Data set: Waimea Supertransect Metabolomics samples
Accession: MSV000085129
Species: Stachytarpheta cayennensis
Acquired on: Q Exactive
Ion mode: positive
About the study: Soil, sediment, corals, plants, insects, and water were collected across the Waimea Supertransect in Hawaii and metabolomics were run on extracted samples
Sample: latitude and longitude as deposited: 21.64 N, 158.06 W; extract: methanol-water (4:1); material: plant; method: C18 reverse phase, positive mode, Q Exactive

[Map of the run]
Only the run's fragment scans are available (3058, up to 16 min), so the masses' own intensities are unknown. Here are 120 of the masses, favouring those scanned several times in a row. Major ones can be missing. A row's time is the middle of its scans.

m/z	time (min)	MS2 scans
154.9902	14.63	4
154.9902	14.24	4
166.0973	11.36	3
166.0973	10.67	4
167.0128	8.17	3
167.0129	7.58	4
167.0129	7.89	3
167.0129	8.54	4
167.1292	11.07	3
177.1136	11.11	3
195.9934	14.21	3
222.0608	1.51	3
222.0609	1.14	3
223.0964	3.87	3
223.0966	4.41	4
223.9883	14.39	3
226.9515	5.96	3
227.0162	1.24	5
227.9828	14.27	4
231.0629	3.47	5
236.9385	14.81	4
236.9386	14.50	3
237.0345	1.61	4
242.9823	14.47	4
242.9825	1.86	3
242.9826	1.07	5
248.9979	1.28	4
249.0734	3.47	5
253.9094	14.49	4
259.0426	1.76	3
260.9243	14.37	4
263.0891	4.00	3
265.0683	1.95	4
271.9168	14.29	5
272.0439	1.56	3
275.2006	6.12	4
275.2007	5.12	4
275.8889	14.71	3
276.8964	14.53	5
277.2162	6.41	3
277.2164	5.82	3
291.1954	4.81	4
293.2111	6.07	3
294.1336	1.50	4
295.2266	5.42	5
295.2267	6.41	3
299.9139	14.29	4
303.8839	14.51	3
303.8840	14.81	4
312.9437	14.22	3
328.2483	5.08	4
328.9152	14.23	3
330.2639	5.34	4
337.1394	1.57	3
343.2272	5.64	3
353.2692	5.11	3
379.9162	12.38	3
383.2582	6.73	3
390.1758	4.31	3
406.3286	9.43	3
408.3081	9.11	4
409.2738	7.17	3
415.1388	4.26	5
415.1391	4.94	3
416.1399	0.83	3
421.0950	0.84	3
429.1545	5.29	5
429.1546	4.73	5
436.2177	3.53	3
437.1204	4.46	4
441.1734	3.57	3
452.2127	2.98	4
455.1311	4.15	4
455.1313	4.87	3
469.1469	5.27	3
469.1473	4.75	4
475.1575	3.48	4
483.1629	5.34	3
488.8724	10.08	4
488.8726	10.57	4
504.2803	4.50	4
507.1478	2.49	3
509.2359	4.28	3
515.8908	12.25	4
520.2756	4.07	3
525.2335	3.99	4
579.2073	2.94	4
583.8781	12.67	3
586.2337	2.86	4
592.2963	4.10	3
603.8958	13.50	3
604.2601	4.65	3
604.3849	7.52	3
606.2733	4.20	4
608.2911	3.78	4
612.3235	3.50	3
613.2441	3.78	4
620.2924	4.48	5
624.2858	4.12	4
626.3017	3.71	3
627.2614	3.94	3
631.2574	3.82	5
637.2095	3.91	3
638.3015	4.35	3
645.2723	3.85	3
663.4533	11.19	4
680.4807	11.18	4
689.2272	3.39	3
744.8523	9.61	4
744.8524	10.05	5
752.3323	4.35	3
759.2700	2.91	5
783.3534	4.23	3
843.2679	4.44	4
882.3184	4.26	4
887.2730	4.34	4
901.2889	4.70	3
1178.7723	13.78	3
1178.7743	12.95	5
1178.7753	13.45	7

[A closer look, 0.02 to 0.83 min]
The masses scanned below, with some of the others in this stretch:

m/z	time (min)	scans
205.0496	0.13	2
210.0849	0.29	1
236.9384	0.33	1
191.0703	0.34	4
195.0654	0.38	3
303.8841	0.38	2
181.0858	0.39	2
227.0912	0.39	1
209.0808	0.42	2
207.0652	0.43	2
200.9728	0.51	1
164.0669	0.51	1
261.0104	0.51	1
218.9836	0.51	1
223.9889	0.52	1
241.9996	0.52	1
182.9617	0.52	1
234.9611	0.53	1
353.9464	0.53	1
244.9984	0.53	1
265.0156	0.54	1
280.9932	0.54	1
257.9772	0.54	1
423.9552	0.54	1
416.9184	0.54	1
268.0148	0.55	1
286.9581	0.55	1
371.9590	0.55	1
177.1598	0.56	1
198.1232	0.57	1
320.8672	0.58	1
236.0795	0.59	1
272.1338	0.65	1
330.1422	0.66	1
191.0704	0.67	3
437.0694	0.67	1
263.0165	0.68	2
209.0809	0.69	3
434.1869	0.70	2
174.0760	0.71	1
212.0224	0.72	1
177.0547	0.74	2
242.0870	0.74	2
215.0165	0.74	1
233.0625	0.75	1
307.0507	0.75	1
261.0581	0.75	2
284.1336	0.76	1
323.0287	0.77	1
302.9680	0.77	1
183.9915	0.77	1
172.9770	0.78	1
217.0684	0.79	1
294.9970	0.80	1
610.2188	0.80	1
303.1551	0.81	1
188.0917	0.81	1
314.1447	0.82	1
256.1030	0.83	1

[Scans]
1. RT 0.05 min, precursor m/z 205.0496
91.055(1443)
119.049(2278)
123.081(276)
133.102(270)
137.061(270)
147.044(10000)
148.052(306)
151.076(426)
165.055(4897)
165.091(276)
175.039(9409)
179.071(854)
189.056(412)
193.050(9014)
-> Ion formula C11H9O4+; adduct and structure open. Estimated probability 0.98.
Peaks: 91.055 C7H7+; 119.049 C8H7O+ loss of C3H2O3; 147.044 C9H7O2+ loss of C2H2O2; 175.039 C10H7O3+ loss of CH2O

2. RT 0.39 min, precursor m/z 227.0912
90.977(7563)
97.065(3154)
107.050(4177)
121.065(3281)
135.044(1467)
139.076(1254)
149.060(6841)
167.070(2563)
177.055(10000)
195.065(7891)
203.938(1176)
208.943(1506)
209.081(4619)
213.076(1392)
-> Likely formula C11H14O5 ([M+H]+, ion C11H15O5+). Estimated probability 0.89.
Peaks: 97.065 C6H9O+; 107.050 C7H7O+; 121.065 C8H9O+; 135.044 C8H7O2+ loss of C3H8O3; 139.076 C8H11O2+ loss of C3H4O3; 149.060 C9H9O2+ loss of C2H6O3; 167.070 C9H11O3+ loss of C2H4O2; 177.055 C10H9O3+; 195.065 C10H11O4+ loss of CH4O; 209.081 C11H13O4+ loss of H2O; 213.076 C10H13O5+ loss of CH2

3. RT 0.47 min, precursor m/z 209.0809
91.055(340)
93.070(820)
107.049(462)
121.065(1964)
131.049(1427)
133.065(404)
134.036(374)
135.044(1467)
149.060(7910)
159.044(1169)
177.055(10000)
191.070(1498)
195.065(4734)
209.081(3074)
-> Ion formula C11H13O4+; adduct and structure open. Possibly formed in the source. Estimated probability 1.00.
Peaks: 93.070 C7H9+; 107.049 C7H7O+; 121.065 C8H9O+ loss of C3H4O3; 131.049 C9H7O+ loss of C2H6O3; 133.065 C9H9O+ loss of C2H4O3; 135.044 C8H7O2+ loss of C3H6O2; 149.060 C9H9O2+ loss of C2H4O2; 159.044 C10H7O2+; 177.055 C10H9O3+ loss of CH4O; 191.070 C11H11O3+ loss of H2O; 195.065 C10H11O4+ loss of CH2; 209.081 precursor

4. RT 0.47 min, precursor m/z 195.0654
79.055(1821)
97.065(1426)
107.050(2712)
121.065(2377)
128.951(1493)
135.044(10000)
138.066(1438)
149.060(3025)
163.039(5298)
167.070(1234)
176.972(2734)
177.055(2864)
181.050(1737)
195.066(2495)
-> Ion formula C10H11O4+; adduct and structure open. Estimated probability 1.00.
Peaks: 79.055 C6H7+; 97.065 C6H9O+ loss of C4H2O3; 107.050 C7H7O+ loss of C3H4O3; 121.065 C8H9O+ loss of C2H2O3; 135.044 C8H7O2+ loss of C2H4O2; 149.060 C9H9O2+ loss of CH2O2; 163.039 C9H7O3+ loss of CH4O; 167.070 C9H11O3+ loss of CO; 177.055 C10H9O3+ loss of H2O; 181.050 C9H9O4+ loss of CH2; 195.066 precursor

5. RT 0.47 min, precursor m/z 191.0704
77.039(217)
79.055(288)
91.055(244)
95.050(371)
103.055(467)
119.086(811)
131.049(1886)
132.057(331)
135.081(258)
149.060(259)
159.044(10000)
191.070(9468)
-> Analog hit: Sinapyl alcohol | COc1cc(C=CCO)cc(OC)c1O | [M+H-H2O]+ | delta -2.0157 | -H2. That gives C11H11O3+. The formula is firmer than the structure.
Peaks: 77.039 C6H5+; 79.055 C6H7+; 91.055 C7H7+; 95.050 C6H7O+ loss of C5H4O2; 103.055 C8H7+ loss of C3H4O3; 119.086 C9H11+ loss of C2O3; 131.049 C9H7O+ loss of C2H4O2; 135.081 C9H11O+ loss of C2O2; 149.060 C9H9O2+ loss of C2H2O; 159.044 C10H7O2+ loss of CH4O; 191.070 precursor

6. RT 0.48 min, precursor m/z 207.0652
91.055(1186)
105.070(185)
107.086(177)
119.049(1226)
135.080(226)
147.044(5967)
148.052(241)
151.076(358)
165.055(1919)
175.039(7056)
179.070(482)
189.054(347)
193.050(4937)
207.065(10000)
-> Ion formula C11H11O4+; adduct and structure open. Estimated probability 1.00.
Peaks: 91.055 C7H7+; 119.049 C8H7O+ loss of C3H4O3; 147.044 C9H7O2+ loss of C2H4O2; 151.076 C9H11O2+ loss of C2O2; 165.055 C9H9O3+ loss of C2H2O; 175.039 C10H7O3+ loss of CH4O; 179.070 C10H11O3+ loss of CO; 189.054 C11H9O3+ loss of H2O; 193.050 C10H9O4+ loss of CH2; 207.065 precursor

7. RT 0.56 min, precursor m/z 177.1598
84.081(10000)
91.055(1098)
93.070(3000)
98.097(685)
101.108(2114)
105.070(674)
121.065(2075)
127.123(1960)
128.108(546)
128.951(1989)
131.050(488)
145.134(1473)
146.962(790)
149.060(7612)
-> Best ion formula, uncertain: C8H21N2O2+. Estimated probability 0.71.
Peaks: 84.081 C5H10N+; 91.055 C7H7+; 93.070 C7H9+; 98.097 C6H12N+; 101.108 C5H13N2+ loss of C3H8O2; 127.123 C7H15N2+; 128.108 C7H14NO+; 145.134 C7H17N2O+ loss of CH4O

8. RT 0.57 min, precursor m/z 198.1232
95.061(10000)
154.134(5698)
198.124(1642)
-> Ion formula C9H16N3O2+; adduct and structure open. Estimated probability 0.98.
Peaks: 95.061 C5H7N2+; 154.134 C8H16N3+ loss of CO2; 198.124 precursor
Ranked candidates for C9H15N3O2 [M+H]+: Hercynine, C[N+](C)(C)C(Cc1cnc[nH]1)C(=O)[O-] (0.36); CC(CC(=O)O)NCCc1c[nH]cn1 (0.03); other (0.61)

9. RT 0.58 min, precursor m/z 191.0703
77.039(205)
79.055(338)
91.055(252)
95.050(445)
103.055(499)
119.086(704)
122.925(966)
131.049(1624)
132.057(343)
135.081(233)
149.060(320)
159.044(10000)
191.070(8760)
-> Ion formula C11H11O3+; adduct and structure open. Estimated probability 1.00.
Peaks: 95.050 C6H7O+ loss of C5H4O2; 103.055 C8H7+ loss of C3H4O3; 119.086 C9H11+ loss of C2O3; 131.049 C9H7O+ loss of C2H4O2; 159.044 C10H7O2+ loss of CH4O; 191.070 precursor

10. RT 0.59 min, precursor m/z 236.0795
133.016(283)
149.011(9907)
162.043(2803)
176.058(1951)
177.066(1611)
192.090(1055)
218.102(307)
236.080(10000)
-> Ion formula C9H15KN3O2+; adduct and structure open. This ion alone may not settle the call. Estimated probability 0.94.
Peaks: 149.011 C5H6KN2O+ loss of C4H9NO; 162.043 C6H9KN3+ loss of C3H6O2; 176.058 C7H11KN3+ loss of C2H4O2; 192.090 C8H15KN3+ loss of CO2; 236.080 precursor

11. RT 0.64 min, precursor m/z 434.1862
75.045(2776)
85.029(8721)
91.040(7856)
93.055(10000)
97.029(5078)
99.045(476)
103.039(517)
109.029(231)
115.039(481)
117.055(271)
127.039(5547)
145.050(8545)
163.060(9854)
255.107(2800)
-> Likely formula C15H28O13 ([M+NH4]+, ion C15H32NO13+). Estimated probability 0.99. Likely class: Glycerolipids.
Peaks: 75.045 C3H7O2+; 85.029 C4H5O2+; 91.040 C3H7O3+; 93.055 C3H9O3+; 97.029 C5H5O2+; 99.045 C5H7O2+; 103.039 C4H7O3+; 115.039 C5H7O3+; 127.039 C6H7O3+; 145.050 C6H9O4+; 163.060 C6H11O5+; 255.107 C9H19O8+
Ranked candidates for C15H28O13 [M+NH4]+: OCC(O)COC1OC(COC2OC(CO)C(O)C(O)C2O)C(O)C(O)C1O (0.09); OCC1OC(OCC(O)COC2OC(CO)C(O)C(O)C2O)C(O)C(O)C1O (0.05); 2-(D-glucopyranosyloxy)-3-hydroxypropyl D-galactopyranoside, OCC(COC1OC(CO)C(O)C(O)C1O)OC1OC(CO)C(O)C(O)C1O (0.04); other (0.82)

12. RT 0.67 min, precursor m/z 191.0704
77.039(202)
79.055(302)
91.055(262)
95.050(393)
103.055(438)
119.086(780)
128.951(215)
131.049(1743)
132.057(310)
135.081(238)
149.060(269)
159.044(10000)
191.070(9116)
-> Ion formula C11H11O3+; adduct and structure open. Estimated probability 1.00.
Peaks: 103.055 C8H7+ loss of C3H4O3; 119.086 C9H11+ loss of C2O3; 131.049 C9H7O+ loss of C2H4O2; 159.044 C10H7O2+ loss of CH4O; 191.070 precursor

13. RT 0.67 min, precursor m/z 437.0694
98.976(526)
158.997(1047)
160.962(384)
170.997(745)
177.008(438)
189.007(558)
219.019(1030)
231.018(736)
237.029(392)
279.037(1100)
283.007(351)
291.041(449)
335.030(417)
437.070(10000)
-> Ion formula C14H22KO13+; adduct and structure open. This ion alone may not settle the call.

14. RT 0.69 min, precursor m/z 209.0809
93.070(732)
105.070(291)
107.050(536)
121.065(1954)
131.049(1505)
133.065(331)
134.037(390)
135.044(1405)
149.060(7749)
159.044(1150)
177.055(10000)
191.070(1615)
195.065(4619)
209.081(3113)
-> Ion formula C11H13O4+; adduct and structure open. Estimated probability 1.00.
Peaks: 93.070 C7H9+; 107.050 C7H7O+; 121.065 C8H9O+ loss of C3H4O3; 131.049 C9H7O+ loss of C2H6O3; 135.044 C8H7O2+ loss of C3H6O2; 149.060 C9H9O2+ loss of C2H4O2; 159.044 C10H7O2+; 177.055 C10H9O3+ loss of CH4O; 191.070 C11H11O3+ loss of H2O; 195.065 C10H11O4+ loss of CH2; 209.081 precursor

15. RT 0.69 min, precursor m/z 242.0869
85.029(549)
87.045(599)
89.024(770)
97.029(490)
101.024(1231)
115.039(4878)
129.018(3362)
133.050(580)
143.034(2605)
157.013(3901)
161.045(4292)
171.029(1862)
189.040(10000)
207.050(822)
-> Likely formula C7H12O8 ([M+NH4]+, ion C7H16NO8+). Estimated probability 0.99.
Peaks: 85.029 C4H5O2+; 87.045 C4H7O2+; 89.024 C3H5O3+; 97.029 C5H5O2+; 101.024 C4H5O3+; 115.039 C5H7O3+; 129.018 C5H5O4+; 133.050 C5H9O4+; 143.034 C6H7O4+; 157.013 C6H5O5+; 161.045 C6H9O5+; 171.029 C7H7O5+; 189.040 C7H9O6+ loss of 2 H2O + NH3; 207.050 C7H11O7+ loss of H2O + NH3
Ranked candidates for C7H12O8 [M+NH4]+: 2,3,5-trihydroxy-4-methoxyhexanedioic acid, COC(C(O)C(=O)O)C(O)C(O)C(=O)O (0.07); 3,4,5,6-tetrahydroxy-4-methoxyoxane-2-carboxylic acid, COC1(O)C(O)C(O)OC(C(=O)O)C1O (0.04); 3,4,5,6-tetrahydroxy-3-methoxyoxane-2-carboxylic acid, COC1(O)C(C(=O)O)OC(O)C(O)C1O (0.04); 2,3,4-trihydroxy-5-methoxyhexanedioic acid, COC(C(=O)O)C(O)C(O)C(O)C(=O)O (in silico) (0.03); other (0.82)

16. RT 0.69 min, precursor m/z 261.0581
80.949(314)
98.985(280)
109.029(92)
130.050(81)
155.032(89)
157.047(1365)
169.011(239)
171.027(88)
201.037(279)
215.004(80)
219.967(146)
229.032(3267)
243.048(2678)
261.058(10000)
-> Likely formula C8H14O8 ([M+Na]+, ion C8H14NaO8+). Estimated probability 0.98.
Peaks: 157.047 C5H10NaO4+; 169.011 C5H6NaO5+ loss of C3H8O3; 201.037 C6H10NaO6+ loss of C2H4O2; 229.032 C7H10NaO7+ loss of CH4O; 243.048 C8H12NaO7+ loss of H2O; 261.058 precursor

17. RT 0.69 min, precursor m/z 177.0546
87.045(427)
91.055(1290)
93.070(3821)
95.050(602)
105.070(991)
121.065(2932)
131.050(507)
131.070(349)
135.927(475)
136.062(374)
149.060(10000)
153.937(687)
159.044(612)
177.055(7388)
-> Ion formula C10H9O3+; adduct and structure open. Estimated probability 1.00. Likely class: Benzofurans.
Peaks: 91.055 C7H7+ loss of C3H2O3; 93.070 C7H9+ loss of C3O3; 95.050 C6H7O+ loss of C4H2O2; 105.070 C8H9+ loss of C2O3; 121.065 C8H9O+ loss of C2O2; 131.050 C9H7O+ loss of CH2O2; 149.060 C9H9O2+ loss of CO; 159.044 C10H7O2+ loss of H2O; 177.055 precursor

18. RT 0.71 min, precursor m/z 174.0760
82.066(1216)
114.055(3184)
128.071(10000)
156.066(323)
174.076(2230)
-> Ion formula C7H12NO4+; adduct and structure open. Estimated probability 1.00.
Peaks: 82.066 C5H8N+ loss of C2H4O4; 114.055 C5H8NO2+ loss of C2H4O2; 128.071 C6H10NO2+ loss of CH2O2; 174.076 precursor

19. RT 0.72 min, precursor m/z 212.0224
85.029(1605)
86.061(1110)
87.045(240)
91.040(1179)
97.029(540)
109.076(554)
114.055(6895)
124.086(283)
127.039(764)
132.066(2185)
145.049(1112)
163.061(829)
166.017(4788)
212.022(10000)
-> Likely formula C5H9NO6S ([M+H]+, ion C5H10NO6S+). Estimated probability 0.75. Likely class: Carboxylic acids and derivatives.
Peaks: 85.029 C4H5O2+; 86.061 C4H8NO+; 91.040 C3H7O3+; 97.029 C5H5O2+; 114.055 C5H8NO2+ loss of H2O4S; 132.066 C5H10NO3+ loss of SO3; 166.017 C4H8NO4S+ loss of CH2O2; 212.022 precursor

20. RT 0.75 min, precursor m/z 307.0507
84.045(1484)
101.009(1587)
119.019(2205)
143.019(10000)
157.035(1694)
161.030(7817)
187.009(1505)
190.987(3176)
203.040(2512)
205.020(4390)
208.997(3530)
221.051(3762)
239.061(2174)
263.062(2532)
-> Precursor loses CO2 to 263.062, C3H2O3 to 221.051. By mass alone: 84.045 C4H6NO+.

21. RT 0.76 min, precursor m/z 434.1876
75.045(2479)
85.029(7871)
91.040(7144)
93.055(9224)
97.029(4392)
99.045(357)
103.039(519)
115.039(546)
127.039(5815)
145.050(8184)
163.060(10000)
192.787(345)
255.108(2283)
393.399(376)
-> Likely formula C15H28O13 ([M+NH4]+, ion C15H32NO13+). Estimated probability 0.99. Likely class: Glycerolipids.
Peaks: 75.045 C3H7O2+; 85.029 C4H5O2+; 91.040 C3H7O3+; 93.055 C3H9O3+; 97.029 C5H5O2+; 103.039 C4H7O3+; 115.039 C5H7O3+; 127.039 C6H7O3+; 145.050 C6H9O4+; 163.060 C6H11O5+; 255.108 C9H19O8+
Ranked candidates for C15H28O13 [M+NH4]+: OCC(O)COC1OC(COC2OC(CO)C(O)C(O)C2O)C(O)C(O)C1O (0.09); OCC1OC(OCC(O)COC2OC(CO)C(O)C(O)C2O)C(O)C(O)C1O (0.05); 2-(D-glucopyranosyloxy)-3-hydroxypropyl D-galactopyranoside, OCC(COC1OC(CO)C(O)C(O)C1O)OC1OC(CO)C(O)C(O)C1O (0.04); other (0.82)

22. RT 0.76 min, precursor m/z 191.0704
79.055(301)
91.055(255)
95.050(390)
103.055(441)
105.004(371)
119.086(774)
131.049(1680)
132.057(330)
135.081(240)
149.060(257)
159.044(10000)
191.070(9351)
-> Ion formula C11H11O3+; adduct and structure open. Estimated probability 1.00.
Peaks: 103.055 C8H7+ loss of C3H4O3; 119.086 C9H11+ loss of C2O3; 131.049 C9H7O+ loss of C2H4O2; 159.044 C10H7O2+ loss of CH4O; 191.070 precursor

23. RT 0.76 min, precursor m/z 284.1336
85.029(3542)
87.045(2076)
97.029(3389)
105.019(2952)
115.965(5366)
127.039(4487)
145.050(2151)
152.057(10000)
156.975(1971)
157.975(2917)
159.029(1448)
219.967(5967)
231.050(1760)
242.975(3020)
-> Ion formula C10H22NO8+; adduct and structure open. This scan alone may not settle the call.

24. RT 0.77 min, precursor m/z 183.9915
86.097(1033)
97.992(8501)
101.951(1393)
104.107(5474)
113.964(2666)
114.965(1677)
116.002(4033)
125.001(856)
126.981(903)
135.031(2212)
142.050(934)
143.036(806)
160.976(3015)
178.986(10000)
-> Reads as inorganic or metal-containing ion. This scan alone may not settle the call. Estimated probability 0.78.

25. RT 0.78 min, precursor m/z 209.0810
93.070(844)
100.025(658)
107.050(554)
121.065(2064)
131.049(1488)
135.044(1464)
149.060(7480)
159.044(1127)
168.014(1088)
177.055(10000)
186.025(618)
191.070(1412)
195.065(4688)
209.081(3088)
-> Ion formula C11H13O4+; adduct and structure open. Estimated probability 1.00.
Peaks: 93.070 C7H9+; 107.050 C7H7O+; 121.065 C8H9O+ loss of C3H4O3; 131.049 C9H7O+ loss of C2H6O3; 135.044 C8H7O2+ loss of C3H6O2; 149.060 C9H9O2+ loss of C2H4O2; 159.044 C10H7O2+; 177.055 C10H9O3+ loss of CH4O; 191.070 C11H11O3+ loss of H2O; 195.065 C10H11O4+ loss of CH2; 209.081 precursor

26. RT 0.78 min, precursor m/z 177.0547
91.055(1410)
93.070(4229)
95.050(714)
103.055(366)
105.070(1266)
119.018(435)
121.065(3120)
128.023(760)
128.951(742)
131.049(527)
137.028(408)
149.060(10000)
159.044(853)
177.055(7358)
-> Ion formula C10H9O3+; adduct and structure open. Estimated probability 1.00. Likely class: Benzofurans.
Peaks: 91.055 C7H7+ loss of C3H2O3; 93.070 C7H9+ loss of C3O3; 95.050 C6H7O+ loss of C4H2O2; 105.070 C8H9+ loss of C2O3; 121.065 C8H9O+ loss of C2O2; 131.049 C9H7O+ loss of CH2O2; 149.060 C9H9O2+ loss of CO; 159.044 C10H7O2+ loss of H2O; 177.055 precursor

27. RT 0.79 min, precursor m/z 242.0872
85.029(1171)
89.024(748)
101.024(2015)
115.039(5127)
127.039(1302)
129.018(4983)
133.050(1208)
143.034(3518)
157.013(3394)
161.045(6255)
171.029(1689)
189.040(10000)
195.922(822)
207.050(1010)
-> Likely formula C7H12O8 ([M+NH4]+, ion C7H16NO8+). Estimated probability 0.98.
Peaks: 85.029 C4H5O2+; 89.024 C3H5O3+; 101.024 C4H5O3+; 115.039 C5H7O3+; 127.039 C6H7O3+; 129.018 C5H5O4+; 133.050 C5H9O4+; 143.034 C6H7O4+; 157.013 C6H5O5+; 161.045 C6H9O5+; 171.029 C7H7O5+; 189.040 C7H9O6+ loss of 2 H2O + NH3; 207.050 C7H11O7+ loss of H2O + NH3
Ranked candidates for C7H12O8 [M+NH4]+: 2,3,5-trihydroxy-4-methoxyhexanedioic acid, COC(C(O)C(=O)O)C(O)C(O)C(=O)O (0.07); 3,4,5,6-tetrahydroxy-4-methoxyoxane-2-carboxylic acid, COC1(O)C(O)C(O)OC(C(=O)O)C1O (0.04); 3,4,5,6-tetrahydroxy-3-methoxyoxane-2-carboxylic acid, COC1(O)C(C(=O)O)OC(O)C(O)C1O (0.04); 2,3,4-trihydroxy-5-methoxyhexanedioic acid, COC(C(=O)O)C(O)C(O)C(O)C(=O)O (in silico) (0.03); other (0.82)

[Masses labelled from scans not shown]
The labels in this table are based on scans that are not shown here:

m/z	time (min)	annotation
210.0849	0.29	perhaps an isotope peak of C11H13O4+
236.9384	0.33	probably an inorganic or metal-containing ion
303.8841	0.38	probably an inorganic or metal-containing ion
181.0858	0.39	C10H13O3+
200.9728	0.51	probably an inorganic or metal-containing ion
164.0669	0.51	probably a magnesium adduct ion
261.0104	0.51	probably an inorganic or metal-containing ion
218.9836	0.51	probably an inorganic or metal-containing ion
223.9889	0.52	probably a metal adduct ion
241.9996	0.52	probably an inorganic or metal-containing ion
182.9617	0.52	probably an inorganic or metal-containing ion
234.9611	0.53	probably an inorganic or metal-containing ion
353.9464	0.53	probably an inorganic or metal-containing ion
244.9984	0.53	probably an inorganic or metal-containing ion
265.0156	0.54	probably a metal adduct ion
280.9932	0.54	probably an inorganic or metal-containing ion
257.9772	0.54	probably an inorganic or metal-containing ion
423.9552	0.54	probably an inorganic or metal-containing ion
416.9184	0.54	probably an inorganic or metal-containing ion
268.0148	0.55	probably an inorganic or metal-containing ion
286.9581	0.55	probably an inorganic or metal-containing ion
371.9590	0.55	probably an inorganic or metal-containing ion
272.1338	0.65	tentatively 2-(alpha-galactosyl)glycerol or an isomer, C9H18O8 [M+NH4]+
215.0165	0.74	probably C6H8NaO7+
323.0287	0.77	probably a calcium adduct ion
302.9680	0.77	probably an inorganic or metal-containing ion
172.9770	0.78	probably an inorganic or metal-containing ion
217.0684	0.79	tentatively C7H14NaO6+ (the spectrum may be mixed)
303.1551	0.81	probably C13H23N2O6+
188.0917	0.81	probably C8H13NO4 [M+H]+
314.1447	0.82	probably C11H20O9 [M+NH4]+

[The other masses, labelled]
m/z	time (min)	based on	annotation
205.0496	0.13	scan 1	C11H9O4+
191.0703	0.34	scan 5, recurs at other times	C11H11O3+ (perhaps background, or a peak's tail)
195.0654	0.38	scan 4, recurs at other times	C10H11O4+ (perhaps background, or a peak's tail)
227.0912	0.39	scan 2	probably C11H14O5 [M+H]+
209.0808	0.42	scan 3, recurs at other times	C11H13O4+ (perhaps background, or a peak's tail)
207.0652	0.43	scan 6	C11H11O4+
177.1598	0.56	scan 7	tentatively C8H21N2O2+
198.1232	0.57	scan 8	C9H16N3O2+
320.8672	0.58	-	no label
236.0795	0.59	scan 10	probably C9H15KN3O2+
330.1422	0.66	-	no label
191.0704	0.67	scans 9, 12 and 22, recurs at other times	C11H11O3+ (perhaps background, or a peak's tail)
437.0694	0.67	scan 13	probably C14H22KO13+
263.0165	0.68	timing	probably [M+K]+ of the molecule that gives 242.0870 (C7H12O8)
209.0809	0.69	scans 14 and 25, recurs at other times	C11H13O4+ (perhaps background, or a peak's tail)
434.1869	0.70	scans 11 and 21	probably C15H28O13 [M+NH4]+
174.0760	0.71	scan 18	C7H12NO4+
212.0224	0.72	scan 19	probably C5H9NO6S [M+H]+
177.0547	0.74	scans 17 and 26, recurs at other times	C10H9O3+ (perhaps background, or a peak's tail)
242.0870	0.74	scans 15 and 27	probably C7H12O8 [M+NH4]+
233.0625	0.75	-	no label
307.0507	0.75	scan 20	no label
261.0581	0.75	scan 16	probably C8H14O8 [M+Na]+
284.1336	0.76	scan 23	probably C10H22NO8+
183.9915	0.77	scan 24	probably an inorganic or metal-containing ion
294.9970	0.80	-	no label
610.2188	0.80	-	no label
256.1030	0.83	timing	probably [M+NH4]+ of the molecule that gives 261.0581 (C8H14O8)

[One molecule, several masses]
- At 0.74 min, 2 masses probably come from one molecule, C7H12O8: 242.0870 [M+NH4]+ and 263.0165 [M+K]+.
- At 0.75 min, 2 masses probably come from one molecule, C8H14O8: 261.0581 [M+Na]+ and 256.1030 [M+NH4]+.